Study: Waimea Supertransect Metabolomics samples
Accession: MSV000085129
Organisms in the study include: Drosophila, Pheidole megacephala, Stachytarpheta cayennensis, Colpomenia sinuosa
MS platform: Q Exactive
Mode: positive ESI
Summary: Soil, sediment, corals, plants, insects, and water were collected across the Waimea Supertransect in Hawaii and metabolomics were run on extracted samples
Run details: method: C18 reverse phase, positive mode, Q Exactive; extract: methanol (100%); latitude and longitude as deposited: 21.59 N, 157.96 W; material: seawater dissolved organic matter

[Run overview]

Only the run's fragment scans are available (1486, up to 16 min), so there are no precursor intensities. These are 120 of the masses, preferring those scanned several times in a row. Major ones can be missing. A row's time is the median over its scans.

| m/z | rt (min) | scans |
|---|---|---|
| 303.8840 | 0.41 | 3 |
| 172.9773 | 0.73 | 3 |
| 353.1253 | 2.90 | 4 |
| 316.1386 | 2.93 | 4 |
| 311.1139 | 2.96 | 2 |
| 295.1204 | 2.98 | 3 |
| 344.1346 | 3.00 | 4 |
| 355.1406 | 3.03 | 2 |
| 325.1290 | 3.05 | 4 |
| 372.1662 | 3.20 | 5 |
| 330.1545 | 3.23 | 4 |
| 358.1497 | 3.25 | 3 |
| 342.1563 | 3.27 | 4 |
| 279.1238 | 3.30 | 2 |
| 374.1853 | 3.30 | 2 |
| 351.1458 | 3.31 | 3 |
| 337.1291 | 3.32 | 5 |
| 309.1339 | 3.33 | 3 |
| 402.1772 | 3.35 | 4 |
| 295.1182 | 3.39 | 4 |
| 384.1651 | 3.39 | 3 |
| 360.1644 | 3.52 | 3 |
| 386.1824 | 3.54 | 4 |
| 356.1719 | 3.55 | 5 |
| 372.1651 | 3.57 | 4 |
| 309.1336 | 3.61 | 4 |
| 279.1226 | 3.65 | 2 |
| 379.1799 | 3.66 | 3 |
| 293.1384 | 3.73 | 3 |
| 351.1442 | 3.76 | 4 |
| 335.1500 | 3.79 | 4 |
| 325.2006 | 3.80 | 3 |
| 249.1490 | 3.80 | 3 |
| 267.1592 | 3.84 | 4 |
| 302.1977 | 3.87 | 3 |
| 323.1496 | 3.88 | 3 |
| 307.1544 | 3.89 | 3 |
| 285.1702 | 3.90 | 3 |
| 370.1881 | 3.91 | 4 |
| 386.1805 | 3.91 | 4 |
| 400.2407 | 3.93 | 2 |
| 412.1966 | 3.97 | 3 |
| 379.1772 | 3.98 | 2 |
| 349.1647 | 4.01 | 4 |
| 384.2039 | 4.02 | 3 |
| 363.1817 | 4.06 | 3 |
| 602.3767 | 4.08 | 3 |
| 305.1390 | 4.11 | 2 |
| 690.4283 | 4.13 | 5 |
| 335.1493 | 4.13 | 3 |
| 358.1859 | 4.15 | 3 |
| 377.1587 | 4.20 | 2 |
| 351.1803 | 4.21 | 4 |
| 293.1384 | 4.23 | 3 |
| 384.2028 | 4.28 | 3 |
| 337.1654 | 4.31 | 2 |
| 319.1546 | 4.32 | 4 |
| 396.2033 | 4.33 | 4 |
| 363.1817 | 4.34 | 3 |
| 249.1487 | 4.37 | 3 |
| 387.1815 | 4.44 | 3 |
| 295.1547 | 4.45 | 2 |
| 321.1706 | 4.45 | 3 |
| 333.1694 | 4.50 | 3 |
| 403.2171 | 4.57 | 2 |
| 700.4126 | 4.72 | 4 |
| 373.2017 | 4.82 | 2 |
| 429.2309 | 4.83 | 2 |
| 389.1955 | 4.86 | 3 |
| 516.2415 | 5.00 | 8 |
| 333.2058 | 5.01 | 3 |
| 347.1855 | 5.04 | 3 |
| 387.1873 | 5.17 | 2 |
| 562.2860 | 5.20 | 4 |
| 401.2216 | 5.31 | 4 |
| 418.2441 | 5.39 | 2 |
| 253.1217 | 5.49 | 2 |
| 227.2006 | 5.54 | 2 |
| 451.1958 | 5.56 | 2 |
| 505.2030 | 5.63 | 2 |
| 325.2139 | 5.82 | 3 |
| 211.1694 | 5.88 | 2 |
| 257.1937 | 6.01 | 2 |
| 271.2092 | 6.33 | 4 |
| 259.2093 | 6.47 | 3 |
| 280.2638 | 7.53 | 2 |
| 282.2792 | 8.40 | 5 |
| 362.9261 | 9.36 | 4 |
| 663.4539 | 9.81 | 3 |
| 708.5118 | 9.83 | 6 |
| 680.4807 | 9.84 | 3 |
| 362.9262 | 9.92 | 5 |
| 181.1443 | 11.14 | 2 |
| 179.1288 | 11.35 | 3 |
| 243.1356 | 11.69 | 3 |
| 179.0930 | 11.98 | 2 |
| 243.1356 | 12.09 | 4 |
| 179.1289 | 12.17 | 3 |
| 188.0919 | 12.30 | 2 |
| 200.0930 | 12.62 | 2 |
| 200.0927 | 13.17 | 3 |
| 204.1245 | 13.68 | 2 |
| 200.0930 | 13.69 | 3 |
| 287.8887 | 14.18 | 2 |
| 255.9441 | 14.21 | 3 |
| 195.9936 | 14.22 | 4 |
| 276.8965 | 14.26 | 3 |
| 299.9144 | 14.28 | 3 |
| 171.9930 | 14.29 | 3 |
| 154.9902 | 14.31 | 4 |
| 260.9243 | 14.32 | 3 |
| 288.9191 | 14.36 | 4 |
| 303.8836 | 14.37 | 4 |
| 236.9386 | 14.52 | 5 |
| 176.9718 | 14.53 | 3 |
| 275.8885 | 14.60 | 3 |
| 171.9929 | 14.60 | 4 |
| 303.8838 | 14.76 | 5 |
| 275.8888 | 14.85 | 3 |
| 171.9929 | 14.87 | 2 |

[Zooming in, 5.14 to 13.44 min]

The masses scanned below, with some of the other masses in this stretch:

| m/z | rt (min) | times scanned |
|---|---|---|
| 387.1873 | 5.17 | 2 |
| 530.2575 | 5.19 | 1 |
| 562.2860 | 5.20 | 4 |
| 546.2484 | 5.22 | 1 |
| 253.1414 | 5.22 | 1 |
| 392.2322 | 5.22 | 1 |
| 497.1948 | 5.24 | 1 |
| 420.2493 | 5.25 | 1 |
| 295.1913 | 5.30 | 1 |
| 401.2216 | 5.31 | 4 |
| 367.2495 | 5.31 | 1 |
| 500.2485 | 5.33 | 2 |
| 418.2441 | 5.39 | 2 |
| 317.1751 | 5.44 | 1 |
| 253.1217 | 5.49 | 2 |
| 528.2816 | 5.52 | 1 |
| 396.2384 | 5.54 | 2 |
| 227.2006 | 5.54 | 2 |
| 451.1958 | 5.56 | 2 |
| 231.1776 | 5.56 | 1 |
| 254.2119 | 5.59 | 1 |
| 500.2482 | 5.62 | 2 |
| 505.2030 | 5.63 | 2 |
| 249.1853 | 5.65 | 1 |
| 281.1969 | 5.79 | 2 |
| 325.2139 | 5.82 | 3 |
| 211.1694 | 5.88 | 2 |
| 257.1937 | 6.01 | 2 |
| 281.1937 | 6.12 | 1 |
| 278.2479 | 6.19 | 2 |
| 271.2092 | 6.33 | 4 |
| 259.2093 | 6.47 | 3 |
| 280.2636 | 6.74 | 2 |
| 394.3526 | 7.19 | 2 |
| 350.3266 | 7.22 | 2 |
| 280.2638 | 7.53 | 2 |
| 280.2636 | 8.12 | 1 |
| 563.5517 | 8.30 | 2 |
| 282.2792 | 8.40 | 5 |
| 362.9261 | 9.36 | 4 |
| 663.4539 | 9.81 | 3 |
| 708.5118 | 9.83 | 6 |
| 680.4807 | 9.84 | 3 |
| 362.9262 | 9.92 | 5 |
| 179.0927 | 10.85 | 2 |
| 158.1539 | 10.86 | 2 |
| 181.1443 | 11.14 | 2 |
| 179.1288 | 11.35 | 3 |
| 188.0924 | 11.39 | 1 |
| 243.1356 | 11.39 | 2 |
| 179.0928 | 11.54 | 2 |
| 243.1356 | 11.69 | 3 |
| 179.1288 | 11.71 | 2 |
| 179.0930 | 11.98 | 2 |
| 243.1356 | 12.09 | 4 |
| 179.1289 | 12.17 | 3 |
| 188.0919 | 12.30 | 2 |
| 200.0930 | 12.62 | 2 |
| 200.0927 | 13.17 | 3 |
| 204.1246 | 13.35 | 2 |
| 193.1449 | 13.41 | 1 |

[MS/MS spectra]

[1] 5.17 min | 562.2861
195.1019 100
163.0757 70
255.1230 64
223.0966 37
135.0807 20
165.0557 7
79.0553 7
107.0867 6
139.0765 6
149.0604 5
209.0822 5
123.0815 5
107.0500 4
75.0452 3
Ion formula probably C26H44NO12+. Estimated probability 0.67.
Annotated peaks:
79.0553 C6H7+
107.0500 C7H7O+
107.0867 C8H11+
123.0815 C8H11O+
135.0807 C9H11O+
139.0765 C8H11O2+
149.0604 C9H9O2+
163.0757 C10H11O2+
165.0557 C9H9O3+
195.1019 C11H15O3+
209.0822 C11H13O4+
223.0966 C12H15O4+
255.1230 C13H19O5+

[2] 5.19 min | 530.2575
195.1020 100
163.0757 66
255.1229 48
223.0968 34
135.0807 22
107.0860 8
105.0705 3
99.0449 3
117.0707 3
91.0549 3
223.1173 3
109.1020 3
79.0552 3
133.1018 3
Small ions: 107.0860 C8H11+. Tentative formulas, best first: C29H40NO6S+, score 0.32; C25H40NO11+, score 0.15.

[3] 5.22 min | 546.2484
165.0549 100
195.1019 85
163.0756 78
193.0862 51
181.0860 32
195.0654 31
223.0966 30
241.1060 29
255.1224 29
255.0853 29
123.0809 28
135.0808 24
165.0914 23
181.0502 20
Small ions: 123.0809 C8H11O+.

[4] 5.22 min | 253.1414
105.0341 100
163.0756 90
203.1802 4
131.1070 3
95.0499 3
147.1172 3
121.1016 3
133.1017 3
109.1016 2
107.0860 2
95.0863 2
Ion formula probably C12H22NaO4+. The call may need more than this one scan. Estimated probability 0.68.
Annotated peaks:
105.0341 C7H5O+

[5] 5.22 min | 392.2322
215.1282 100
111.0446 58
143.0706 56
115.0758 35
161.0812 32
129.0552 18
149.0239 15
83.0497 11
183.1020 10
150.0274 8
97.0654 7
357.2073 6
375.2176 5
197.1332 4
Small ions: 129.0552 C6H9O3+, 111.0446 C6H7O2+, 97.0654 C6H9O+, 83.0497 C5H7O+.

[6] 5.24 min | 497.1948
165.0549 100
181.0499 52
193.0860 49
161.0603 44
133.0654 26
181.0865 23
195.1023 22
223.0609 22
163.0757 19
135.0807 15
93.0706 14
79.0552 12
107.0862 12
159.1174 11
Small ions: 159.1174 C12H15+, 107.0862 C8H11+, 93.0706 C7H9+, 79.0552 C6H7+. Tentative formulas, best first: C31H29O6+, score 0.20.

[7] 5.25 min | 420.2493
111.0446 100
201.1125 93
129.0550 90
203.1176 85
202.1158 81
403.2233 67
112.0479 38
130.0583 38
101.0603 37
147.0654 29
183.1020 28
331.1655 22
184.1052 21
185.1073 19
Mass differences fit NH3 to 403.2233. Small ions: 111.0446 C6H7O2+, 101.0603 C5H9O2+. Tentative formulas, best first: C18H40NNaO6P+, score 0.17.

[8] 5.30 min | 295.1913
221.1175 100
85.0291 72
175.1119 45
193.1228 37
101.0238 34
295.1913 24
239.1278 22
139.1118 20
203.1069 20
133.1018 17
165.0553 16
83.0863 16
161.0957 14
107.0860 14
Ion C17H27O4+, likely [M+H]+ of C17H26O4; structure open. Estimated probability 0.84.
Annotated peaks:
83.0863 C6H11+
85.0291 C4H5O2+
101.0238 C4H5O3+
107.0860 C8H11+
133.1018 C10H13+
139.1118 C9H15O+
165.0553 C9H9O3+
175.1119 C12H15O+
193.1228 C12H17O2+
221.1175 C13H17O3+ (C4H10O lost)
239.1278 C13H19O4+ (C4H8 lost)
295.1913 C17H27O4+ (precursor)

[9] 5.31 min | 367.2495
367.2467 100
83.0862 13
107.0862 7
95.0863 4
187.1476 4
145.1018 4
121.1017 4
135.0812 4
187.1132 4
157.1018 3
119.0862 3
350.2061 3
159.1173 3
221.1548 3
Small ions: 159.1173 C12H15+, 157.1018 C12H13+, 145.1018 C11H13+, 135.0812 C9H11O+, 121.1017 C9H13+, 119.0862 C9H11+, 107.0862 C8H11+, 95.0863 C7H11+, 83.0862 C6H11+. Tentative formulas, best first: C21H35O5+, score 0.36. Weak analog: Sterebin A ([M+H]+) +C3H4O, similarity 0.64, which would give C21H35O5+.

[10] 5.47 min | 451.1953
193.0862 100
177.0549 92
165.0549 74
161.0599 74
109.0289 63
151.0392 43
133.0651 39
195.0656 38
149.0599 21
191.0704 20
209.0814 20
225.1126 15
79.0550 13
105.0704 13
Ion formula C23H31O9+; adduct and structure open. Estimated probability 0.99.
Annotated peaks:
79.0550 C6H7+
105.0704 C8H9+
109.0289 C6H5O2+
133.0651 C9H9O+
149.0599 C9H9O2+
151.0392 C8H7O3+
161.0599 C10H9O2+
165.0549 C9H9O3+
177.0549 C10H9O3+
191.0704 C11H11O3+
193.0862 C11H13O3+
195.0656 C10H11O4+
209.0814 C11H13O4+
225.1126 C12H17O4+

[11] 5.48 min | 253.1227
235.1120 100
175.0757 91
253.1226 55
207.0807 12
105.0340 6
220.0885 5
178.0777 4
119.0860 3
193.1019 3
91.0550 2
Ion C17H17O2+, likely [M+H]+ of C17H16O2; structure open. Estimated probability 0.99.
Annotated peaks:
105.0340 C7H5O+
175.0757 C11H11O2+ (C6H6 lost)
207.0807 C15H11O+ (C2H6O lost)
235.1120 C17H15O+ (H2O lost)
253.1226 C17H17O2+ (precursor)

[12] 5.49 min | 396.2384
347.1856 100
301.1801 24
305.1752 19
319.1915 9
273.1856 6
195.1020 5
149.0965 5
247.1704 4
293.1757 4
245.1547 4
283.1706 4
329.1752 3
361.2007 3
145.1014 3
Ion formula C21H34NO6+; adduct and structure open. Estimated probability 0.97.
Annotated peaks:
149.0965 C10H13O+
195.1020 C11H15O3+
245.1547 C16H21O2+
247.1704 C16H23O2+
273.1856 C18H25O2+
293.1757 C17H25O4+
301.1801 C19H25O3+
305.1752 C18H25O4+ (C3H9NO2 lost)
319.1915 C19H27O4+ (C2H7NO2 lost)
347.1856 C20H27O5+

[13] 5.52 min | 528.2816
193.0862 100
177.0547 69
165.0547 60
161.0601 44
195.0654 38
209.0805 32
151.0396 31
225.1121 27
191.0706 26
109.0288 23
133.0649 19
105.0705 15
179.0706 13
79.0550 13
Ion C26H42NO10+, likely [M+NH4]+ of C26H38O10; structure open. Estimated probability 0.97.
Annotated peaks:
79.0550 C6H7+
105.0705 C8H9+
109.0288 C6H5O2+
133.0649 C9H9O+
151.0396 C8H7O3+
161.0601 C10H9O2+
165.0547 C9H9O3+
177.0547 C10H9O3+
179.0706 C10H11O3+
191.0706 C11H11O3+
193.0862 C11H13O3+
195.0654 C10H11O4+
225.1121 C12H17O4+

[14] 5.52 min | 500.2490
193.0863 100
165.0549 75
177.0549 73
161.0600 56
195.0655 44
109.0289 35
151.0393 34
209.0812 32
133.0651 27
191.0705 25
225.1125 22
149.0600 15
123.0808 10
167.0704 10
Ion formula probably C22H39NNaO10+. This ion alone may not settle the call. Estimated probability 0.60.
Annotated peaks:
109.0289 C6H5O2+
123.0808 C8H11O+
133.0651 C9H9O+
149.0600 C9H9O2+
151.0393 C8H7O3+
161.0600 C10H9O2+
165.0549 C9H9O3+
167.0704 C9H11O3+
177.0549 C10H9O3+
191.0705 C11H11O3+
193.0863 C11H13O3+
195.0655 C10H11O4+
209.0812 C11H13O4+
225.1125 C12H17O4+

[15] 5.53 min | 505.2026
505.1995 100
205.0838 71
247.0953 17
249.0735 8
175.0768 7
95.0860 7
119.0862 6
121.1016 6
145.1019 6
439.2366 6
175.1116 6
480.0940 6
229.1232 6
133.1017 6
Small ions: 145.1019 C11H13+, 133.1017 C10H13+, 121.1016 C9H13+, 119.0862 C9H11+, 95.0860 C7H11+.

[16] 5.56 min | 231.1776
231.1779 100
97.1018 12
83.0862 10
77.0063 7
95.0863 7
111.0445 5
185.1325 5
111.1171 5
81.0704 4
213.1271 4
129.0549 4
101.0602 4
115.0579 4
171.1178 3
Ion C13H27OS+, likely [M+H]+ of C13H26OS; structure open. Estimated probability 0.91.
Annotated peaks:
77.0063 C2H5OS+
81.0704 C6H9+
83.0862 C6H11+
95.0863 C7H11+
97.1018 C7H13+
111.1171 C8H15+
115.0579 C6H11S+
231.1779 C13H27OS+ (precursor)

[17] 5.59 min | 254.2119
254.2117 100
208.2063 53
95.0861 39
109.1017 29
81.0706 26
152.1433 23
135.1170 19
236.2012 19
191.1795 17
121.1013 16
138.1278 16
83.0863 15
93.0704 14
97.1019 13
Ion formula C15H28NO2+; adduct and structure open. Estimated probability 0.99.
Annotated peaks:
81.0706 C6H9+
83.0863 C6H11+
93.0704 C7H9+
95.0861 C7H11+
97.1019 C7H13+
109.1017 C8H13+
121.1013 C9H13+
135.1170 C10H15+
138.1278 C9H16N+
152.1433 C10H18N+
191.1795 C14H23+ (CH5NO2 lost)
208.2063 C14H26N+ (CH2O2 lost)
236.2012 C15H26NO+ (H2O lost)
254.2117 C15H28NO2+ (precursor)

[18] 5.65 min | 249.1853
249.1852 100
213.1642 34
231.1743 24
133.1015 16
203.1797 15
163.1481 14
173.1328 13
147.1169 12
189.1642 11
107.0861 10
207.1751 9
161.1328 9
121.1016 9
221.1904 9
Ion formula C16H25O2+; adduct and structure open. Estimated probability 1.00.
Annotated peaks:
107.0861 C8H11+
121.1016 C9H13+
133.1015 C10H13+
147.1169 C11H15+
161.1328 C12H17+ (C4H8O2 lost)
163.1481 C12H19+ (C4H6O2 lost)
173.1328 C13H17+ (C3H8O2 lost)
189.1642 C14H21+ (C2H4O2 lost)
203.1797 C15H23+ (CH2O2 lost)
207.1751 C14H23O+ (C2H2O lost)
213.1642 C16H21+ (2 H2O lost)
221.1904 C15H25O+ (CO lost)
231.1743 C16H23O+ (H2O lost)
249.1852 C16H25O2+ (precursor)

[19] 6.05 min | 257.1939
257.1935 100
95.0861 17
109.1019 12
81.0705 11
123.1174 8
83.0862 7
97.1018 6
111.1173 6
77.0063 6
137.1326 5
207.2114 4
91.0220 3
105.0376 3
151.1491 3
Ion C15H29OS+, likely [M+H]+ of C15H28OS; structure open. Estimated probability 0.89.
Annotated peaks:
77.0063 C2H5OS+
81.0705 C6H9+
83.0862 C6H11+
91.0220 C3H7OS+
95.0861 C7H11+
97.1018 C7H13+
105.0376 C4H9OS+
109.1019 C8H13+
111.1173 C8H15+
123.1174 C9H15+
137.1326 C10H17+
151.1491 C11H19+
207.2114 C15H27+ (H2OS lost)
257.1935 C15H29OS+ (precursor)

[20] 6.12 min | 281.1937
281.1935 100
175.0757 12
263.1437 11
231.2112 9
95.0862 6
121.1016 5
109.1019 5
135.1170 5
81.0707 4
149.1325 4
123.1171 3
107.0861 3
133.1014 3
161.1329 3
Small ions: 161.1329 C12H17+, 149.1325 C11H17+, 135.1170 C10H15+, 133.1014 C10H13+, 123.1171 C9H15+, 121.1016 C9H13+, 109.1019 C8H13+, 107.0861 C8H11+, 95.0862 C7H11+, 81.0707 C6H9+.

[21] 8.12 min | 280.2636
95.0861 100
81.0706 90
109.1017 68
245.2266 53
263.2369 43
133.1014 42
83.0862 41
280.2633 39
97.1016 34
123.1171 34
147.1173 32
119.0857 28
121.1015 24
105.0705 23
Likely the lipid FA 18:2 amide (C18H33NO, [M+H]+). Estimated probability 0.78.
Annotated peaks:
81.0706 C6H9+
83.0862 C6H11+
95.0861 C7H11+
97.1016 C7H13+
105.0705 C8H9+
109.1017 C8H13+
119.0857 C9H11+
121.1015 C9H13+
123.1171 C9H15+
133.1014 C10H13+
147.1173 C11H15+
245.2266 C18H29+ (H2O + NH3 lost)
263.2369 C18H31O+ (NH3 lost)
280.2633 C18H34NO+ (precursor)

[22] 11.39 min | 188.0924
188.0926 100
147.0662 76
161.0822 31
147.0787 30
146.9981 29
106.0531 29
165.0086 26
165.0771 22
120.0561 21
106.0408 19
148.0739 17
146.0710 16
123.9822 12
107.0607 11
Mass differences fit HCN to 161.0822. Small ions: 146.0710 C8H8N3+, 120.0561 C6H6N3+, 107.0607 C6H7N2+.

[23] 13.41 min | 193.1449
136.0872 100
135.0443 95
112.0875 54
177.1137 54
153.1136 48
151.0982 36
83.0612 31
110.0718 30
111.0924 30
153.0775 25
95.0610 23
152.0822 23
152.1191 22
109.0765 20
Ion formula probably C10H17N4+. Estimated probability 0.81.
Annotated peaks:
83.0612 C4H7N2+
95.0610 C5H7N2+ (C5H10N2 lost)
109.0765 C6H9N2+ (C4H8N2 lost)
110.0718 C5H8N3+ (C5H9N lost)
111.0924 C6H11N2+ (C4H6N2 lost)
112.0875 C5H10N3+ (C5H7N lost)
136.0872 C7H10N3+ (C3H7N lost)
151.0982 C7H11N4+ (C3H6 lost)
152.1191 C8H14N3+ (C2H3N lost)
153.1136 C7H13N4+ (C3H4 lost)

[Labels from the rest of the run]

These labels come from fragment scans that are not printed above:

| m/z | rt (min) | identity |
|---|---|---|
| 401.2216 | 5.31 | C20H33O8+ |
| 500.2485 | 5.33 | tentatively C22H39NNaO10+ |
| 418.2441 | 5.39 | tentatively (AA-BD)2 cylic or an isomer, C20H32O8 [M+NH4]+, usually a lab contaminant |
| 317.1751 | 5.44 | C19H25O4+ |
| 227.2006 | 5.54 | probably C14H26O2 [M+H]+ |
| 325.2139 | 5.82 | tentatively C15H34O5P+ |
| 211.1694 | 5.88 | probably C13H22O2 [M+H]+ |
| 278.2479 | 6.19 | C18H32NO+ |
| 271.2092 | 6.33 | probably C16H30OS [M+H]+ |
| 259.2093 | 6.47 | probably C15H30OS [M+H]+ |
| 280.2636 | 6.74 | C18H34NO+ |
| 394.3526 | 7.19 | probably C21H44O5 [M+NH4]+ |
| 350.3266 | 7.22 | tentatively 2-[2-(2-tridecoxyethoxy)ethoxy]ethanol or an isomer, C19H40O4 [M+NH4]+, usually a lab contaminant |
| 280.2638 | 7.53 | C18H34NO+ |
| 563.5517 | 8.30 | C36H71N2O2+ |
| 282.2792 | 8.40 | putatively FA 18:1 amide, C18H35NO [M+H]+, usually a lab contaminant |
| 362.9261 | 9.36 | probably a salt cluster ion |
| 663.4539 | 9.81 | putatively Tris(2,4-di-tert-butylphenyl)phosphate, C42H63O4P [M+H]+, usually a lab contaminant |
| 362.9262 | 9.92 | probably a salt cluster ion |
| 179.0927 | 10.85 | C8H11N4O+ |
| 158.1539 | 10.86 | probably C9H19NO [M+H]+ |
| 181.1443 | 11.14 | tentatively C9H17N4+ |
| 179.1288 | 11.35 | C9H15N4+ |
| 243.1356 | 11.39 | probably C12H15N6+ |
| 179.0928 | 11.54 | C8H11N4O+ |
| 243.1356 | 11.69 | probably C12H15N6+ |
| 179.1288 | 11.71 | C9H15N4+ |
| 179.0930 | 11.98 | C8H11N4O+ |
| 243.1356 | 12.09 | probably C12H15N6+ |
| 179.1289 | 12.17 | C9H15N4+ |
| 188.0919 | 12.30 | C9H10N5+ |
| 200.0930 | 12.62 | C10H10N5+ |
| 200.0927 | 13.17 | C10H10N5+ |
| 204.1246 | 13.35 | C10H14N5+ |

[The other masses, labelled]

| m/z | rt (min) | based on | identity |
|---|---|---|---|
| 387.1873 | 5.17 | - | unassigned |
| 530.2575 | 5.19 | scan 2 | unassigned |
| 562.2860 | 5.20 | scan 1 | tentatively C26H44NO12+ |
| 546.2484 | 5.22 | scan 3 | unassigned |
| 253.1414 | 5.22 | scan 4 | tentatively C12H22NaO4+ |
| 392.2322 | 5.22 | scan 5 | unassigned |
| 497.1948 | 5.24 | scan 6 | unassigned |
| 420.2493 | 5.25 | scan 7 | unassigned |
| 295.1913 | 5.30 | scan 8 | probably C17H26O4 [M+H]+ |
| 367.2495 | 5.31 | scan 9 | unassigned |
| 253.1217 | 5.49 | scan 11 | probably C17H16O2 [M+H]+ |
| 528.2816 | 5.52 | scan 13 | probably C26H38O10 [M+NH4]+ |
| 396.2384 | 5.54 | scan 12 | C21H34NO6+ |
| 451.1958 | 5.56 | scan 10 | C23H31O9+ |
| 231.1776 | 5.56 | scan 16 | probably C13H26OS [M+H]+ |
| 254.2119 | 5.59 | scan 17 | C15H28NO2+ |
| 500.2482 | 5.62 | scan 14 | tentatively C22H39NNaO10+ |
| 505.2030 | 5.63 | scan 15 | unassigned |
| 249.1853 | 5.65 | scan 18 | C16H25O2+ |
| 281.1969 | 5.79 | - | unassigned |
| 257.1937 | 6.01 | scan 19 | probably C15H28OS [M+H]+ |
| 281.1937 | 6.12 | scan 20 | unassigned |
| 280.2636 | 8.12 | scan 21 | likely FA 18:2 amide, C18H33NO [M+H]+ |
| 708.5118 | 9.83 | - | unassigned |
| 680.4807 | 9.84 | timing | probably [M+NH4]+ of the molecule that gives 663.4539 (putatively Tris(2,4-di-tert-butylphenyl)phosphate), usually a lab contaminant |
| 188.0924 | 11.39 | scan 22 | unassigned |
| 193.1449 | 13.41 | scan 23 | tentatively C10H17N4+ |

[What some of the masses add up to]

- At 9.81 min, 2 masses probably come from one molecule, putatively Tris(2,4-di-tert-butylphenyl)phosphate (C42H63O4P), usually a lab contaminant: 663.4539 [M+H]+ and 680.4807 [M+NH4]+.